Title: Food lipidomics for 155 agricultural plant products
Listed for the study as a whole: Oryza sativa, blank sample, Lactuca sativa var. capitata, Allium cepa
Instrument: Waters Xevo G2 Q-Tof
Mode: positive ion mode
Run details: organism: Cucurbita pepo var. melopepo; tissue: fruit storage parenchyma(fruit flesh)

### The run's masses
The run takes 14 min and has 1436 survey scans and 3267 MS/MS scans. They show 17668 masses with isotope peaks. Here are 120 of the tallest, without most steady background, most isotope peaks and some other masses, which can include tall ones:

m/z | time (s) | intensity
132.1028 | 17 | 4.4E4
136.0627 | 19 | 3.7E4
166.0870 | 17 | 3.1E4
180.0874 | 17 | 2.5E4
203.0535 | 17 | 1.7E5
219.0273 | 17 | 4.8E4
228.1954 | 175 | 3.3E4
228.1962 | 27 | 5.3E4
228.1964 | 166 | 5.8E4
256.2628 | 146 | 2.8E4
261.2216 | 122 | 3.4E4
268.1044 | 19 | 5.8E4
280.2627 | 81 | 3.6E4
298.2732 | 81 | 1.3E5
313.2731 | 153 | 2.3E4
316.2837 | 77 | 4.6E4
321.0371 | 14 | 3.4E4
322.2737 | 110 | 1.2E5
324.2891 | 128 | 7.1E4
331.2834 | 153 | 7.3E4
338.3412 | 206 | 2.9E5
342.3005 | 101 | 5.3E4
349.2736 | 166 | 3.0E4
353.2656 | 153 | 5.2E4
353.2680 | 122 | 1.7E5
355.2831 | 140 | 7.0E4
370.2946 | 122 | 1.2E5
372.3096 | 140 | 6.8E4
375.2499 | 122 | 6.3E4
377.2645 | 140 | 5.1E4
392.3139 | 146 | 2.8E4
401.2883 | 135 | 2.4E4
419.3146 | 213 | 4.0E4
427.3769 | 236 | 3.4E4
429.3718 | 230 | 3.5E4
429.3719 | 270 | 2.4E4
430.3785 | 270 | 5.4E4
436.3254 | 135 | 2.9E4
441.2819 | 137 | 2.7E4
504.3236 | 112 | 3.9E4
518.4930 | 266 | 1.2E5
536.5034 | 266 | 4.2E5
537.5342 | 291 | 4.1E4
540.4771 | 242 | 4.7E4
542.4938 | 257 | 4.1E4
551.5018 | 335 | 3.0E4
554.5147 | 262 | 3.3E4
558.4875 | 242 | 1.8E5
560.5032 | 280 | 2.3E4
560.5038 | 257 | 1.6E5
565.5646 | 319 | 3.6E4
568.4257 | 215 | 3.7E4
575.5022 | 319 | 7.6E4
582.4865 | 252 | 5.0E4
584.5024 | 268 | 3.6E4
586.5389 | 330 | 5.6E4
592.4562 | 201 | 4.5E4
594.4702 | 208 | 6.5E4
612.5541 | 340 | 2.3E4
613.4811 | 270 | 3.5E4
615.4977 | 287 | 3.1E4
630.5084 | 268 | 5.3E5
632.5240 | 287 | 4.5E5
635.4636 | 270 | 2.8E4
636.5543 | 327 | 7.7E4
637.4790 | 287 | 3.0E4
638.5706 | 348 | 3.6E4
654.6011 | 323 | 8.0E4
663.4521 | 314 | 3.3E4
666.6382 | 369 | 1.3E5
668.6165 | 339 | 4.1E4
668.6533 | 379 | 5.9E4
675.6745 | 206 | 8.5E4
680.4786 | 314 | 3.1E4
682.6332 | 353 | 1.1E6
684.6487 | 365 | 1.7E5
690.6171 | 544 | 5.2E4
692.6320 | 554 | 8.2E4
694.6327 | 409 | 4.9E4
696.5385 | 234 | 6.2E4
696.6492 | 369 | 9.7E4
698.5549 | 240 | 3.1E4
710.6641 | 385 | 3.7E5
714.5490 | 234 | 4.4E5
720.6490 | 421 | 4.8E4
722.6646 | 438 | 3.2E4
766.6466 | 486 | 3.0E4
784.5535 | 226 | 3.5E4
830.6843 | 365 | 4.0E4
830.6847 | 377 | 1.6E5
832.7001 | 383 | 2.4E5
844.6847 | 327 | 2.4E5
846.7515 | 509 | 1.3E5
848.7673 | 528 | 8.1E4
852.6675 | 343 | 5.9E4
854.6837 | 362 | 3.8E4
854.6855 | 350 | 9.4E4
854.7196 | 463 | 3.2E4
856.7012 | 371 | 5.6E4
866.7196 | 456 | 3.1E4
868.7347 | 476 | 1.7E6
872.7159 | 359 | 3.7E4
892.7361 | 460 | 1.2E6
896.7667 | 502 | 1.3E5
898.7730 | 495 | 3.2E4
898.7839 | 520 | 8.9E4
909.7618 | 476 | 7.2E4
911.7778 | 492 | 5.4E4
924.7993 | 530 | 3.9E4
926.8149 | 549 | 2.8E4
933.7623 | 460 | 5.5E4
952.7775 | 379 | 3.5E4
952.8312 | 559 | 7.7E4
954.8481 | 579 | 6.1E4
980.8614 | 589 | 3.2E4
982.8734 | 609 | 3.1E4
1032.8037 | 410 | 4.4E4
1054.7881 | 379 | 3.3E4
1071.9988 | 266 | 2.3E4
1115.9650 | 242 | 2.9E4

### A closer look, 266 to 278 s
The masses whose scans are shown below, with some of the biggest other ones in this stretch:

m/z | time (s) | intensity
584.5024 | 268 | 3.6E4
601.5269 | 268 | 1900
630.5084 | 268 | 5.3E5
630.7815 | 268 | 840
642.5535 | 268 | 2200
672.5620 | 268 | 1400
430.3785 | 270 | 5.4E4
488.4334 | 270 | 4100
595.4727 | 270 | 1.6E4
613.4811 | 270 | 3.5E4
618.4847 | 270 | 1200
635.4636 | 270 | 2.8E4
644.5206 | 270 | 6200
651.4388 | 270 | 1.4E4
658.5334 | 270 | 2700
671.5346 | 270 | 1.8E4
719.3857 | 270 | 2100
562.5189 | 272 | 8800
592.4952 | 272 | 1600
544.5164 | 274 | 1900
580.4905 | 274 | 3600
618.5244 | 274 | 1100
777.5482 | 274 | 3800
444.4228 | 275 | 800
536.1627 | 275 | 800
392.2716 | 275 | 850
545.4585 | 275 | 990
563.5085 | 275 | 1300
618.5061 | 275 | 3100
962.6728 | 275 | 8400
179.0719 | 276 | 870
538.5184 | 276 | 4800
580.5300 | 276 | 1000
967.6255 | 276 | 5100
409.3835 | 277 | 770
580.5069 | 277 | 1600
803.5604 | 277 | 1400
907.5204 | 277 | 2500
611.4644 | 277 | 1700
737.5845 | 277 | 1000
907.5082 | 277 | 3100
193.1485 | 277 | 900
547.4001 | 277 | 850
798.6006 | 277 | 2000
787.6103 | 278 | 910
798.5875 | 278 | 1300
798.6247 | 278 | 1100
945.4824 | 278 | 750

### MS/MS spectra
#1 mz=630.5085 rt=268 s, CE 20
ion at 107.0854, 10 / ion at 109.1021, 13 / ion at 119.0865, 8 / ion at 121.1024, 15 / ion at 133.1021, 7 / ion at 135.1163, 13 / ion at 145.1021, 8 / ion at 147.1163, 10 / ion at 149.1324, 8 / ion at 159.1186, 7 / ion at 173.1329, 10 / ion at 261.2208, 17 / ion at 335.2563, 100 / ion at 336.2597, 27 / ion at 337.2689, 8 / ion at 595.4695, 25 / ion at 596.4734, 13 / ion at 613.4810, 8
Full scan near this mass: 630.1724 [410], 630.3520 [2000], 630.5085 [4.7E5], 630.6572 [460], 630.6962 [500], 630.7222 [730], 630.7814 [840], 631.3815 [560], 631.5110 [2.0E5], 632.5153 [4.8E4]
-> diacylglycerol; DG 18:3_18:3; C39H64O5; [M+NH4]+. Chain lengths come from the fragments; sn-positions and double-bond positions are open.
Peak formulas, by exact mass:
  107.0854 C8H11+
  109.1021 C8H13+
  119.0865 C9H11+
  121.1024 C9H13+
  133.1021 C10H13+
  135.1163 C10H15+
  145.1021 C11H13+
  147.1163 C11H15+
  149.1324 C11H17+
  173.1329 C13H17+
  261.2208 C18H29O+
  335.2563 C21H35O3+
  595.4695 C39H63O4+ (H2O + NH3 lost)
  596.4734 C38H62NO4+
  613.4810 C39H65O5+ (NH3 lost)

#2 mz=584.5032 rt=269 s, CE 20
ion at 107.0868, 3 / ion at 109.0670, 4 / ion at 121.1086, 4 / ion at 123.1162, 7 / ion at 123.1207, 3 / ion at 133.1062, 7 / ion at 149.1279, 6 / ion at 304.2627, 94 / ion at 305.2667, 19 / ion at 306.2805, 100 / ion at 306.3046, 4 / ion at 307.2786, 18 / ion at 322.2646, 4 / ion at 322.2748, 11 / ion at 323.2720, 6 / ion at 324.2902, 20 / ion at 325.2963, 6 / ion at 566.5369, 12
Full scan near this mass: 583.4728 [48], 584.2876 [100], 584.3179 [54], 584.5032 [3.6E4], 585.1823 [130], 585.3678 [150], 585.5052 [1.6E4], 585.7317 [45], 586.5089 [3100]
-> C38H66NO3+; most likely C38H65NO3 as [M+H]+. No structure assigned. Likely class: Fatty Acyls.
Peak formulas, by exact mass:
  123.1162 C9H15+
  304.2627 C20H34NO+
  306.2805 C20H36NO+
  322.2748 C20H36NO2+
  323.2720 C24H35+
  324.2902 C20H38NO2+
Ranked candidates for C38H65NO3 [M+H]+:
  CCC=CCC=CCC=CCCCCCCCC(=O)NCCOC(=O)CCCCCCCC=CCC=CCCCCC (in silico) (0.11)
  something else (0.89)

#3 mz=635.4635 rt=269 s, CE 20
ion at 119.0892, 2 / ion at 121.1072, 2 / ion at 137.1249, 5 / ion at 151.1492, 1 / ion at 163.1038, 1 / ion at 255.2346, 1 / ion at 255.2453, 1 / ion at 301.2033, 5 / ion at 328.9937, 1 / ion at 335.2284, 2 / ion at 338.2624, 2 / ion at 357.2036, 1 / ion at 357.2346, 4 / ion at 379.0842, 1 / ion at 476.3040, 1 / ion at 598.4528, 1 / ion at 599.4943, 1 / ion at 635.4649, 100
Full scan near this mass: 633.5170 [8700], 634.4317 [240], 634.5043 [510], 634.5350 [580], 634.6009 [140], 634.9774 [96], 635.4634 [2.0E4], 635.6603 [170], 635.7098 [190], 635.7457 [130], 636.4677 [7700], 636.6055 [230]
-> Appears at about the same time as scan 1, and together they fit one molecule, C39H64O5, as [M+NH4]+ there and [M+Na]+ here. So this ion is probably C39H64NaO5+.

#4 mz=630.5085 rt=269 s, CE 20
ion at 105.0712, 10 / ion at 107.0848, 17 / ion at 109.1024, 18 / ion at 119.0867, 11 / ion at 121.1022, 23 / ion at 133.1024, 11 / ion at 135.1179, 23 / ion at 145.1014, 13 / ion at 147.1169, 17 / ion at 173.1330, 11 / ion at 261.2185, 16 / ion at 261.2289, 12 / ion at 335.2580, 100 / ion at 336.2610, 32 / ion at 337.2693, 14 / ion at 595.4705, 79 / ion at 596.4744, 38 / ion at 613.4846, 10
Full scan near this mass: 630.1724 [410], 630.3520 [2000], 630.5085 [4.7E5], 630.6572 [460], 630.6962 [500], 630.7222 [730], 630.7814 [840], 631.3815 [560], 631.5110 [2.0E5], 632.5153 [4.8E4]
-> [M+NH4]+ of DG 18:3_18:3, C39H64O5 (rule-based lipid annotation). Double-bond positions are not determined.
Peak formulas, by exact mass:
  105.0712 C8H9+
  107.0848 C8H11+
  109.1024 C8H13+
  119.0867 C9H11+
  121.1022 C9H13+
  133.1024 C10H13+
  135.1179 C10H15+
  145.1014 C11H13+
  147.1169 C11H15+
  173.1330 C13H17+
  335.2580 C21H35O3+
  595.4705 C39H63O4+ (H2O + NH3 lost)
  613.4846 C39H65O5+ (NH3 lost)

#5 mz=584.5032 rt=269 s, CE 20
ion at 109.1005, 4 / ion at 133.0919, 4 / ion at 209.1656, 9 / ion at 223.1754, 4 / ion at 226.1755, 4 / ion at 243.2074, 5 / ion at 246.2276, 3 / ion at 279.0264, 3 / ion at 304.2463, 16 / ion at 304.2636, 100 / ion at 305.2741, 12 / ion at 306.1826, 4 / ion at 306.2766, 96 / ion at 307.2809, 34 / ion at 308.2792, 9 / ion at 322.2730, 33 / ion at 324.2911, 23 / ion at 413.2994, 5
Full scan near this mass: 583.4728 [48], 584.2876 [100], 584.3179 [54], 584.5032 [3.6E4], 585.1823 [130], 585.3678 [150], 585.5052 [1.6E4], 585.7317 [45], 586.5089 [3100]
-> C38H66NO3+; most likely C38H65NO3 as [M+H]+. No structure assigned. Likely class: Fatty Acyls.
Peak formulas, by exact mass:
  304.2636 C20H34NO+
  306.2766 C20H36NO+
  322.2730 C20H36NO2+
  324.2911 C20H38NO2+
Ranked candidates for C38H65NO3 [M+H]+:
  CCC=CCC=CCC=CCCCCCCCC(=O)NCCOC(=O)CCCCCCCC=CCC=CCCCCC (in silico) (0.11)
  something else (0.89)

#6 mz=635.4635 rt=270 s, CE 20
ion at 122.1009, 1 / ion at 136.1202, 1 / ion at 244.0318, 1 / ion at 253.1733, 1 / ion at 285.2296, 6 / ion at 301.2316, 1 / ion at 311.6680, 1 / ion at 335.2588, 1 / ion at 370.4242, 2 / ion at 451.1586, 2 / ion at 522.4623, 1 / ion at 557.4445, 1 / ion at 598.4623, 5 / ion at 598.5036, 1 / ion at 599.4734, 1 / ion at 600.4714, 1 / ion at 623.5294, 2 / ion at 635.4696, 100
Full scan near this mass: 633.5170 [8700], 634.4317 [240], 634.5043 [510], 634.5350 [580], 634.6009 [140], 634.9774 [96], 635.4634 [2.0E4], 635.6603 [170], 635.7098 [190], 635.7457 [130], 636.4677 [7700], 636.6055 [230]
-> Comes out with scan 1, and the two masses fit one molecule, C39H64O5, as [M+NH4]+ there and [M+Na]+ here. The ion is then C39H64NaO5+.

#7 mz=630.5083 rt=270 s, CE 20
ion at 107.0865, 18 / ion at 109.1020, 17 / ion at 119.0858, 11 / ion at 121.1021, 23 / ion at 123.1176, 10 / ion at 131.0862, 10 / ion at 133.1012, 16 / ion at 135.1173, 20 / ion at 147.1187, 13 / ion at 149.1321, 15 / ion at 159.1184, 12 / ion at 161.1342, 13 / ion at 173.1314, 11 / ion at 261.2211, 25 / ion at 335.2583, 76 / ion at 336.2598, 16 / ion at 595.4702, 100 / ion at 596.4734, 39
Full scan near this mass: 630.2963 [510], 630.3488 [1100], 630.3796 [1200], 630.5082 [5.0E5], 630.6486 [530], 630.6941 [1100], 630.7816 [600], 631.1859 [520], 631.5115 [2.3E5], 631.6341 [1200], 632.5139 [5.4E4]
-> The ion is C39H68NO5+. Likely class: Glycerolipids.
Peak formulas, by exact mass:
  107.0865 C8H11+
  109.1020 C8H13+
  119.0858 C9H11+
  121.1021 C9H13+
  123.1176 C9H15+
  131.0862 C10H11+
  133.1012 C10H13+
  135.1173 C10H15+
  149.1321 C11H17+
  159.1184 C12H15+
  173.1314 C13H17+
  261.2211 C18H29O+
  335.2583 C21H35O3+
  595.4702 C39H63O4+ (H2O + NH3 lost)

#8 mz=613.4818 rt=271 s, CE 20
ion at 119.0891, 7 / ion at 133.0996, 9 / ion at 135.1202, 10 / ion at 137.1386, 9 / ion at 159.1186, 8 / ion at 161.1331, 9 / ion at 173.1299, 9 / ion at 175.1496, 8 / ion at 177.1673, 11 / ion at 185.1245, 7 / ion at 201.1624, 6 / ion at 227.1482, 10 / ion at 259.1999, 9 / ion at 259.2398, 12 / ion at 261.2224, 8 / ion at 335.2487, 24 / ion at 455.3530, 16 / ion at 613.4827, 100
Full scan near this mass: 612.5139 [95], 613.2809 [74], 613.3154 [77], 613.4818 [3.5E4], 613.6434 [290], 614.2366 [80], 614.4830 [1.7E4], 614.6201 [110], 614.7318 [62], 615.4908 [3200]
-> Appears at about the same time as scan 1, and the two masses fit one molecule, C39H64O5, as [M+NH4]+ there and [M+H]+ here. That would make the ion C39H65O5+.

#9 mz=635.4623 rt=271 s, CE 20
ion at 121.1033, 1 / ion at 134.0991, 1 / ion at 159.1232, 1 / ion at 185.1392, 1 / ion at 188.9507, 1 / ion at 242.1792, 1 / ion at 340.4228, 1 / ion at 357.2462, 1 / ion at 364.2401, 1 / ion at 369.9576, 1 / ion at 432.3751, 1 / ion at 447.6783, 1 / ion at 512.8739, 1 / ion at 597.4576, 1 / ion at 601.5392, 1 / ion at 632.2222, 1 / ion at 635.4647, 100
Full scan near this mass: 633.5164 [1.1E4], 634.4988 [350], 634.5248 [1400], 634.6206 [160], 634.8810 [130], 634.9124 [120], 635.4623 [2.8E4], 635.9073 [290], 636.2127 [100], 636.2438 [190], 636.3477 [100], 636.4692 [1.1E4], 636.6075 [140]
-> Appears at about the same time as scan 1, and together they fit one molecule, C39H64O5, as [M+NH4]+ there and [M+Na]+ here. So this ion is probably C39H64NaO5+.

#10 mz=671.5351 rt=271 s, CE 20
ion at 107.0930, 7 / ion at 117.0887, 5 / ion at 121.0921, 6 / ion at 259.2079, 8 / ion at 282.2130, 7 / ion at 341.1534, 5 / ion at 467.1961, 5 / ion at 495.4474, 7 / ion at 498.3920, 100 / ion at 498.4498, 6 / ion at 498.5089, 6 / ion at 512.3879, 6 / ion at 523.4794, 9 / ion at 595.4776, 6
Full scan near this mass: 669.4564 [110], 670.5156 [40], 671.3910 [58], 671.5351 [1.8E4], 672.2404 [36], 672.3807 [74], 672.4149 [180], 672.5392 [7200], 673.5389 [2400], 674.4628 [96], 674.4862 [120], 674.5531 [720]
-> The ion is C41H71N2O5+. This ion alone may not settle the call.
Peak formulas, by exact mass:
  259.2079 C18H27O+
  495.4474 C30H59N2O3+
  498.3920 C32H52NO3+
  498.4498 C30H60NO4+
  523.4794 C32H63N2O3+

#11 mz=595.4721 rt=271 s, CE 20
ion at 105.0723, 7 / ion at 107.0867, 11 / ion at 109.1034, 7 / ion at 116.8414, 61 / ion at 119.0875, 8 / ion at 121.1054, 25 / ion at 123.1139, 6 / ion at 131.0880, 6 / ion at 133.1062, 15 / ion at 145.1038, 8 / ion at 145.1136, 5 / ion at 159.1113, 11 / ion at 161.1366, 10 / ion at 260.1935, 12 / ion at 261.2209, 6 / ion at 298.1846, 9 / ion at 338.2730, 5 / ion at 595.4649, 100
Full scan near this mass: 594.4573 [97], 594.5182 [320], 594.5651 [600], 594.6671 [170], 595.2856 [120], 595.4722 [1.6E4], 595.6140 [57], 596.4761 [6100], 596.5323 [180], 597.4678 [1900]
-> Appears at about the same time as scan 1, and together they fit one molecule, C39H64O5, as [M+NH4]+ there and [M+H-H2O]+ here. Going by this scan only: Fragments with one fitting formula: 107.0867 C8H11+.

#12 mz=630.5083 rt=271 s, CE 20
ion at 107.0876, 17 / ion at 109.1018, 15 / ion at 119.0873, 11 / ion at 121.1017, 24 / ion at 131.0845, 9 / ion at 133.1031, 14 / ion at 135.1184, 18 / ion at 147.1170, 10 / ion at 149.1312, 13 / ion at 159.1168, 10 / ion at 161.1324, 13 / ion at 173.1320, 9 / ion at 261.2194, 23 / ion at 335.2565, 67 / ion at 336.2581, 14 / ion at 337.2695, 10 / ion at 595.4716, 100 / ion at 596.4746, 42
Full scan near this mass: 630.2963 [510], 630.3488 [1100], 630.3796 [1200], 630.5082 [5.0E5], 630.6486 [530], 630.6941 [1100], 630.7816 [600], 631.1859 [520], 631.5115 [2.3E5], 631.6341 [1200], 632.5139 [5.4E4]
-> diacylglycerol; DG 18:3_18:3; C39H64O5; [M+NH4]+. Double-bond positions are not determined.
Peak formulas, by exact mass:
  109.1018 C8H13+
  121.1017 C9H13+
  131.0845 C10H11+
  135.1184 C10H15+
  147.1170 C11H15+
  149.1312 C11H17+
  159.1168 C12H15+
  161.1324 C12H17+
  173.1320 C13H17+
  261.2194 C18H29O+
  335.2565 C21H35O3+
  595.4716 C39H63O4+ (H2O + NH3 lost)

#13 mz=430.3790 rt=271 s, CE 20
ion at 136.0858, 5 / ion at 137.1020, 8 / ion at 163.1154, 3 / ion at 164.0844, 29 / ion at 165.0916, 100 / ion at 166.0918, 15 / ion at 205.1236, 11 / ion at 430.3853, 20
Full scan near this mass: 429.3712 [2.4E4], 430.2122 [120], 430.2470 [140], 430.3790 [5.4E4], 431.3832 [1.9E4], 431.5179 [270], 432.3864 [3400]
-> Tentative formulas, best first: C25H53NO2P+, score 0.09.

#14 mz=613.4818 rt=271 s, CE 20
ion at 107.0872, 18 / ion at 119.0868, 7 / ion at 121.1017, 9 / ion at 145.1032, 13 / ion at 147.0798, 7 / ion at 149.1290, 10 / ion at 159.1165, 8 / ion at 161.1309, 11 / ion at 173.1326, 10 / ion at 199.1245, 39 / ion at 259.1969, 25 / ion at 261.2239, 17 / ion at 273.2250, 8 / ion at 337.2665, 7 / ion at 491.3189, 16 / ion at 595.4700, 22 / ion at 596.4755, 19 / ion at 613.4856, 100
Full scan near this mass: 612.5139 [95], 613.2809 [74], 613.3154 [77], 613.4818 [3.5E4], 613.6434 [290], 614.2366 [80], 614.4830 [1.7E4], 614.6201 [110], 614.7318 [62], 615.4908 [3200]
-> Comes out with scan 1, and together they fit one molecule, C39H64O5, as [M+NH4]+ there and [M+H]+ here. So this ion is probably C39H65O5+.

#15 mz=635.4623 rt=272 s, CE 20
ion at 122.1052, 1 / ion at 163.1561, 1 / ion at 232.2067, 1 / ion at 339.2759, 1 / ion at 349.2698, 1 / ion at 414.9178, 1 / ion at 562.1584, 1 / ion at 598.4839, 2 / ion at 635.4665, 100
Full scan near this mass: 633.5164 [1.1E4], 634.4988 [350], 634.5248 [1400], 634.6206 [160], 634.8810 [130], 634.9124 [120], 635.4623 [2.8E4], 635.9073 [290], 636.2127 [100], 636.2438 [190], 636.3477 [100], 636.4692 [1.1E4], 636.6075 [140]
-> Comes out with scan 1, and the two masses fit one molecule, C39H64O5, as [M+NH4]+ there and [M+Na]+ here. So this ion is probably C39H64NaO5+.

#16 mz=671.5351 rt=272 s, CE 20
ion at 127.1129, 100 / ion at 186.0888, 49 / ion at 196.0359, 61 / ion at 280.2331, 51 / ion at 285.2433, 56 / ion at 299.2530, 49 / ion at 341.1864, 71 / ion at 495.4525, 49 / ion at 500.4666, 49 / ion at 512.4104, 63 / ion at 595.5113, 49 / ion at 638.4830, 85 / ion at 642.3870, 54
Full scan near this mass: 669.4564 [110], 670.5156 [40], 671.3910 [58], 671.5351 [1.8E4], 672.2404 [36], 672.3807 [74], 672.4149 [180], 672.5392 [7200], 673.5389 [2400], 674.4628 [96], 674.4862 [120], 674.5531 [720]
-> The ion is C41H71N2O5+. This ion alone may not settle the call.
Peak formulas, by exact mass:
  127.1129 C8H15O+
  285.2433 C17H33O3+
  341.1864 C20H25N2O3+
  500.4666 C30H62NO4+
  512.4104 C33H54NO3+
  595.5113 C40H67O3+ (CH4N2O2 lost)

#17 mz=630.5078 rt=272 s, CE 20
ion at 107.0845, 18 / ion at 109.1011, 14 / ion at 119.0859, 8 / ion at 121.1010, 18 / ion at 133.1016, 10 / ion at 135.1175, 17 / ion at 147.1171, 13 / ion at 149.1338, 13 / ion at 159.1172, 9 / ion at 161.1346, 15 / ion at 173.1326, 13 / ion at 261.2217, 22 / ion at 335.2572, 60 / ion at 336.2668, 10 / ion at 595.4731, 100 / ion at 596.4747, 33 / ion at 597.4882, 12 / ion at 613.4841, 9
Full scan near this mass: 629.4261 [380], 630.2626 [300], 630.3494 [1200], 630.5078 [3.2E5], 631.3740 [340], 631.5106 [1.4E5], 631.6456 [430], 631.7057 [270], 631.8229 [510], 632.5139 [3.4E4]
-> Level 3: DG 18:3_18:3 | C39H64O5 | [M+NH4]+.
Peak formulas, by exact mass:
  107.0845 C8H11+
  109.1011 C8H13+
  119.0859 C9H11+
  121.1010 C9H13+
  133.1016 C10H13+
  135.1175 C10H15+
  147.1171 C11H15+
  149.1338 C11H17+
  159.1172 C12H15+
  173.1326 C13H17+
  261.2217 C18H29O+
  335.2572 C21H35O3+
  336.2668 C24H34N+
  595.4731 C39H63O4+ (H2O + NH3 lost)
  613.4841 C39H65O5+ (NH3 lost)

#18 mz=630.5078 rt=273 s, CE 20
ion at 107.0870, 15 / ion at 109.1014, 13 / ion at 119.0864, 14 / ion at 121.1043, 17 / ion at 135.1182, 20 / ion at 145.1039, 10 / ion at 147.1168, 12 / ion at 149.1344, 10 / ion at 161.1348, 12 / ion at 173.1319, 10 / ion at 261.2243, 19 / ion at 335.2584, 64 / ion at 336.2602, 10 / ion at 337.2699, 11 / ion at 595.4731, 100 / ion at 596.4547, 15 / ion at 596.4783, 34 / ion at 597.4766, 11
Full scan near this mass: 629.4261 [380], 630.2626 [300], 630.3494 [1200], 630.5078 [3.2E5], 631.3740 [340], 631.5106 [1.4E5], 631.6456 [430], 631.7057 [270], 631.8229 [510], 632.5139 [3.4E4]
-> Lipid: DG 18:3_18:3 (C39H64O5, [M+NH4]+). Double-bond positions are not determined.
Peak formulas, by exact mass:
  107.0870 C8H11+
  109.1014 C8H13+
  119.0864 C9H11+
  135.1182 C10H15+
  147.1168 C11H15+
  173.1319 C13H17+
  335.2584 C21H35O3+
  595.4731 C39H63O4+ (H2O + NH3 lost)

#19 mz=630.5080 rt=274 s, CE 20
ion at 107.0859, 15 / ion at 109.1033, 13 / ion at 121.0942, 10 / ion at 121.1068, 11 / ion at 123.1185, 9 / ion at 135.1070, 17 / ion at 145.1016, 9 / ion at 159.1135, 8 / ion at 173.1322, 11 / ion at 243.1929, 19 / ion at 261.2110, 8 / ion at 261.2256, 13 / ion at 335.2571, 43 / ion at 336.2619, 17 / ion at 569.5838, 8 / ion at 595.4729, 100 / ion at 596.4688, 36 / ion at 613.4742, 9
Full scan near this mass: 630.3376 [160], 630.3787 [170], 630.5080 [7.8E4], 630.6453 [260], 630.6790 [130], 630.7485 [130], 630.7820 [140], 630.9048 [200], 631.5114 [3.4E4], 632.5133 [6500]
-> The ion is C39H68NO5+. Likely class: Glycerolipids.
Peak formulas, by exact mass:
  107.0859 C8H11+
  123.1185 C9H15+
  145.1016 C11H13+
  173.1322 C13H17+
  335.2571 C21H35O3+
  595.4729 C39H63O4+ (H2O + NH3 lost)
  596.4688 C38H62NO4+

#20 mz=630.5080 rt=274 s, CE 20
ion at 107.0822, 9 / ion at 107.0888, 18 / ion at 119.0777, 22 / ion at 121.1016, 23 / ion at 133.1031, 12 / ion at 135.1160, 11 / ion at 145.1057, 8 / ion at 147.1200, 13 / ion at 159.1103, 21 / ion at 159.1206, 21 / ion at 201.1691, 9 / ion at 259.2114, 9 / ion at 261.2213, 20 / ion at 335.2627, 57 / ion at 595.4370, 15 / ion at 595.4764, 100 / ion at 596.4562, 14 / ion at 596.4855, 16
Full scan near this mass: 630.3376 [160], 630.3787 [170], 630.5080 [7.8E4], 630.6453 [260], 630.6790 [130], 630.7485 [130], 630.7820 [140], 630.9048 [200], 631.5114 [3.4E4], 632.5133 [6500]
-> The ion is C39H68NO5+. Likely class: Glycerolipids.
Peak formulas, by exact mass:
  121.1016 C9H13+
  135.1160 C10H15+
  261.2213 C18H29O+
  595.4764 C39H63O4+ (H2O + NH3 lost)

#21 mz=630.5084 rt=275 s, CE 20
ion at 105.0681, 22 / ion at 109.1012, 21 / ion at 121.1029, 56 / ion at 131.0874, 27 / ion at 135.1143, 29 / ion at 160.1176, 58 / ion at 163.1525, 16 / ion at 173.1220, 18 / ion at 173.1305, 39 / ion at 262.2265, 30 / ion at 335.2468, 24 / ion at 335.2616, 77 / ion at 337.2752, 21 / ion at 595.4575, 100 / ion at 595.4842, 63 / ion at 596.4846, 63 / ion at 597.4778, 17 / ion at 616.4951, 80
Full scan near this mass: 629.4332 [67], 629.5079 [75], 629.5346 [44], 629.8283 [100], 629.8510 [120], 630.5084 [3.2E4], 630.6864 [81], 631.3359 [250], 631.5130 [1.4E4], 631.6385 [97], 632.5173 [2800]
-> Ion formula probably C39H68NO5+.

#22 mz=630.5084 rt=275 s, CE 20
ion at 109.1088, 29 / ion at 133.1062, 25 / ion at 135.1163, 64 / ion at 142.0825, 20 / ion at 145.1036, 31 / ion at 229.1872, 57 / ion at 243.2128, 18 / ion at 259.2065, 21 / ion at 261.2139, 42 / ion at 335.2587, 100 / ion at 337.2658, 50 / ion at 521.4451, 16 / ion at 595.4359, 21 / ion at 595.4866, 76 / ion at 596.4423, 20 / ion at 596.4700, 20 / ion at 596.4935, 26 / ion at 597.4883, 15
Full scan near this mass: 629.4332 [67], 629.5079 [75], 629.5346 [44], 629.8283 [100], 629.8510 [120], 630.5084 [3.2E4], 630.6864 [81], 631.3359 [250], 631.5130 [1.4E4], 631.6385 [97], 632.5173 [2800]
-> Ion formula probably C39H68NO5+. Some main peaks are unassigned, so the spectrum may be mixed.

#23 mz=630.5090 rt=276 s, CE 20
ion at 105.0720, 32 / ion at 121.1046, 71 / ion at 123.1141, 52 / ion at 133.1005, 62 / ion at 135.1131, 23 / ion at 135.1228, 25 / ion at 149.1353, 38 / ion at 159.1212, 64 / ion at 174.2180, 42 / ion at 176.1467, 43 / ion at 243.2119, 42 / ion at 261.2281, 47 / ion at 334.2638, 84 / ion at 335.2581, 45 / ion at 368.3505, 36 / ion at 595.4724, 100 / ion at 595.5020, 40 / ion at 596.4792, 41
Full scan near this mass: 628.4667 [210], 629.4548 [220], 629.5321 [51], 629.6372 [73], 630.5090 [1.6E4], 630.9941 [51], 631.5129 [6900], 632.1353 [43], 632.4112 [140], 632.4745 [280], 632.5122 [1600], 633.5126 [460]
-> Ion formula probably C39H68NO5+.
Peak formulas, by exact mass:
  133.1005 C10H13+
  243.2119 C18H27+
  335.2581 C21H35O3+
  368.3505 C23H46NO2+
  595.4724 C39H63O4+ (H2O + NH3 lost)

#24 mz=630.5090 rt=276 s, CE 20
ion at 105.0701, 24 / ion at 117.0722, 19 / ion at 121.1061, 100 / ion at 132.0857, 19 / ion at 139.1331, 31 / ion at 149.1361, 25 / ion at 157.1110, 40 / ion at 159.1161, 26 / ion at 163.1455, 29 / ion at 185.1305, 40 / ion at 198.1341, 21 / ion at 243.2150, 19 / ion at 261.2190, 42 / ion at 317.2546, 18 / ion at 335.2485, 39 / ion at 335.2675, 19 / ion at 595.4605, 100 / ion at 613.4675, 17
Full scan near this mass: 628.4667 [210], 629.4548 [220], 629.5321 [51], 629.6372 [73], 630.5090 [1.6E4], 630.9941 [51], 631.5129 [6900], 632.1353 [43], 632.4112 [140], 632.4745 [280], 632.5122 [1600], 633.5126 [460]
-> Ion formula probably C39H68NO5+. This scan alone may not settle the call.

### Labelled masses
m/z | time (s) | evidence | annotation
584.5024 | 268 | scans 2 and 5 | probably C38H65NO3 [M+H]+
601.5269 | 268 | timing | probably [M+NH4]+ of the molecule that gives 584.5024 (C38H65NO3)
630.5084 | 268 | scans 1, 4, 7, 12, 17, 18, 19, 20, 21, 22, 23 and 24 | DG 18:3_18:3, C39H64O5 [M+NH4]+
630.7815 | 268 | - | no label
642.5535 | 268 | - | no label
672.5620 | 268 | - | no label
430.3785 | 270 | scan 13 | no label
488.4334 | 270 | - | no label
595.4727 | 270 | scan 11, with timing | probably [M+H-H2O]+ of the molecule that gives 630.5084 (DG 18:3_18:3)
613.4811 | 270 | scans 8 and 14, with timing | probably [M+H]+ of the molecule that gives 630.5084 (DG 18:3_18:3)
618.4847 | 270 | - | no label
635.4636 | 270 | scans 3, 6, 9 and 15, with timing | probably [M+Na]+ of the molecule that gives 630.5084 (DG 18:3_18:3)
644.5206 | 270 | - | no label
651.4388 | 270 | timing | probably [M+K]+ of the molecule that gives 630.5084 (DG 18:3_18:3)
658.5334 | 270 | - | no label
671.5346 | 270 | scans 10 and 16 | probably C41H71N2O5+
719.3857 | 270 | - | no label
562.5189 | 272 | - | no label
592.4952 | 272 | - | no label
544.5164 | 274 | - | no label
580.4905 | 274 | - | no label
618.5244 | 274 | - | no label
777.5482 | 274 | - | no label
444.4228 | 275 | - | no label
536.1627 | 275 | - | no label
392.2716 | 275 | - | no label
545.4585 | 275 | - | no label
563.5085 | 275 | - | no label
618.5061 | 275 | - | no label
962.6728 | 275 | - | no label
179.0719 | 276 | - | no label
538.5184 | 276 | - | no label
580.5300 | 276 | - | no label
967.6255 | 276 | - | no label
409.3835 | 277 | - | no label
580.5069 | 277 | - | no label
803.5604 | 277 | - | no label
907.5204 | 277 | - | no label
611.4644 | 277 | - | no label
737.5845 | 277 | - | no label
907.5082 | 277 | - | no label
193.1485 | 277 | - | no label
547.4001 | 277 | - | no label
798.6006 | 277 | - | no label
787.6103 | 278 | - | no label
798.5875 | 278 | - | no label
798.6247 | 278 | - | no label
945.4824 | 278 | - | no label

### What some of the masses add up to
- At 268 s, 5 masses probably come from one molecule, DG 18:3_18:3 (C39H64O5): 630.5084 [M+NH4]+, 613.4811 [M+H]+, 635.4636 [M+Na]+, 651.4388 [M+K]+ and 595.4727 [M+H-H2O]+.
- At 268 s, 2 masses probably come from one molecule, C38H65NO3: 584.5024 [M+H]+ and 601.5269 [M+NH4]+.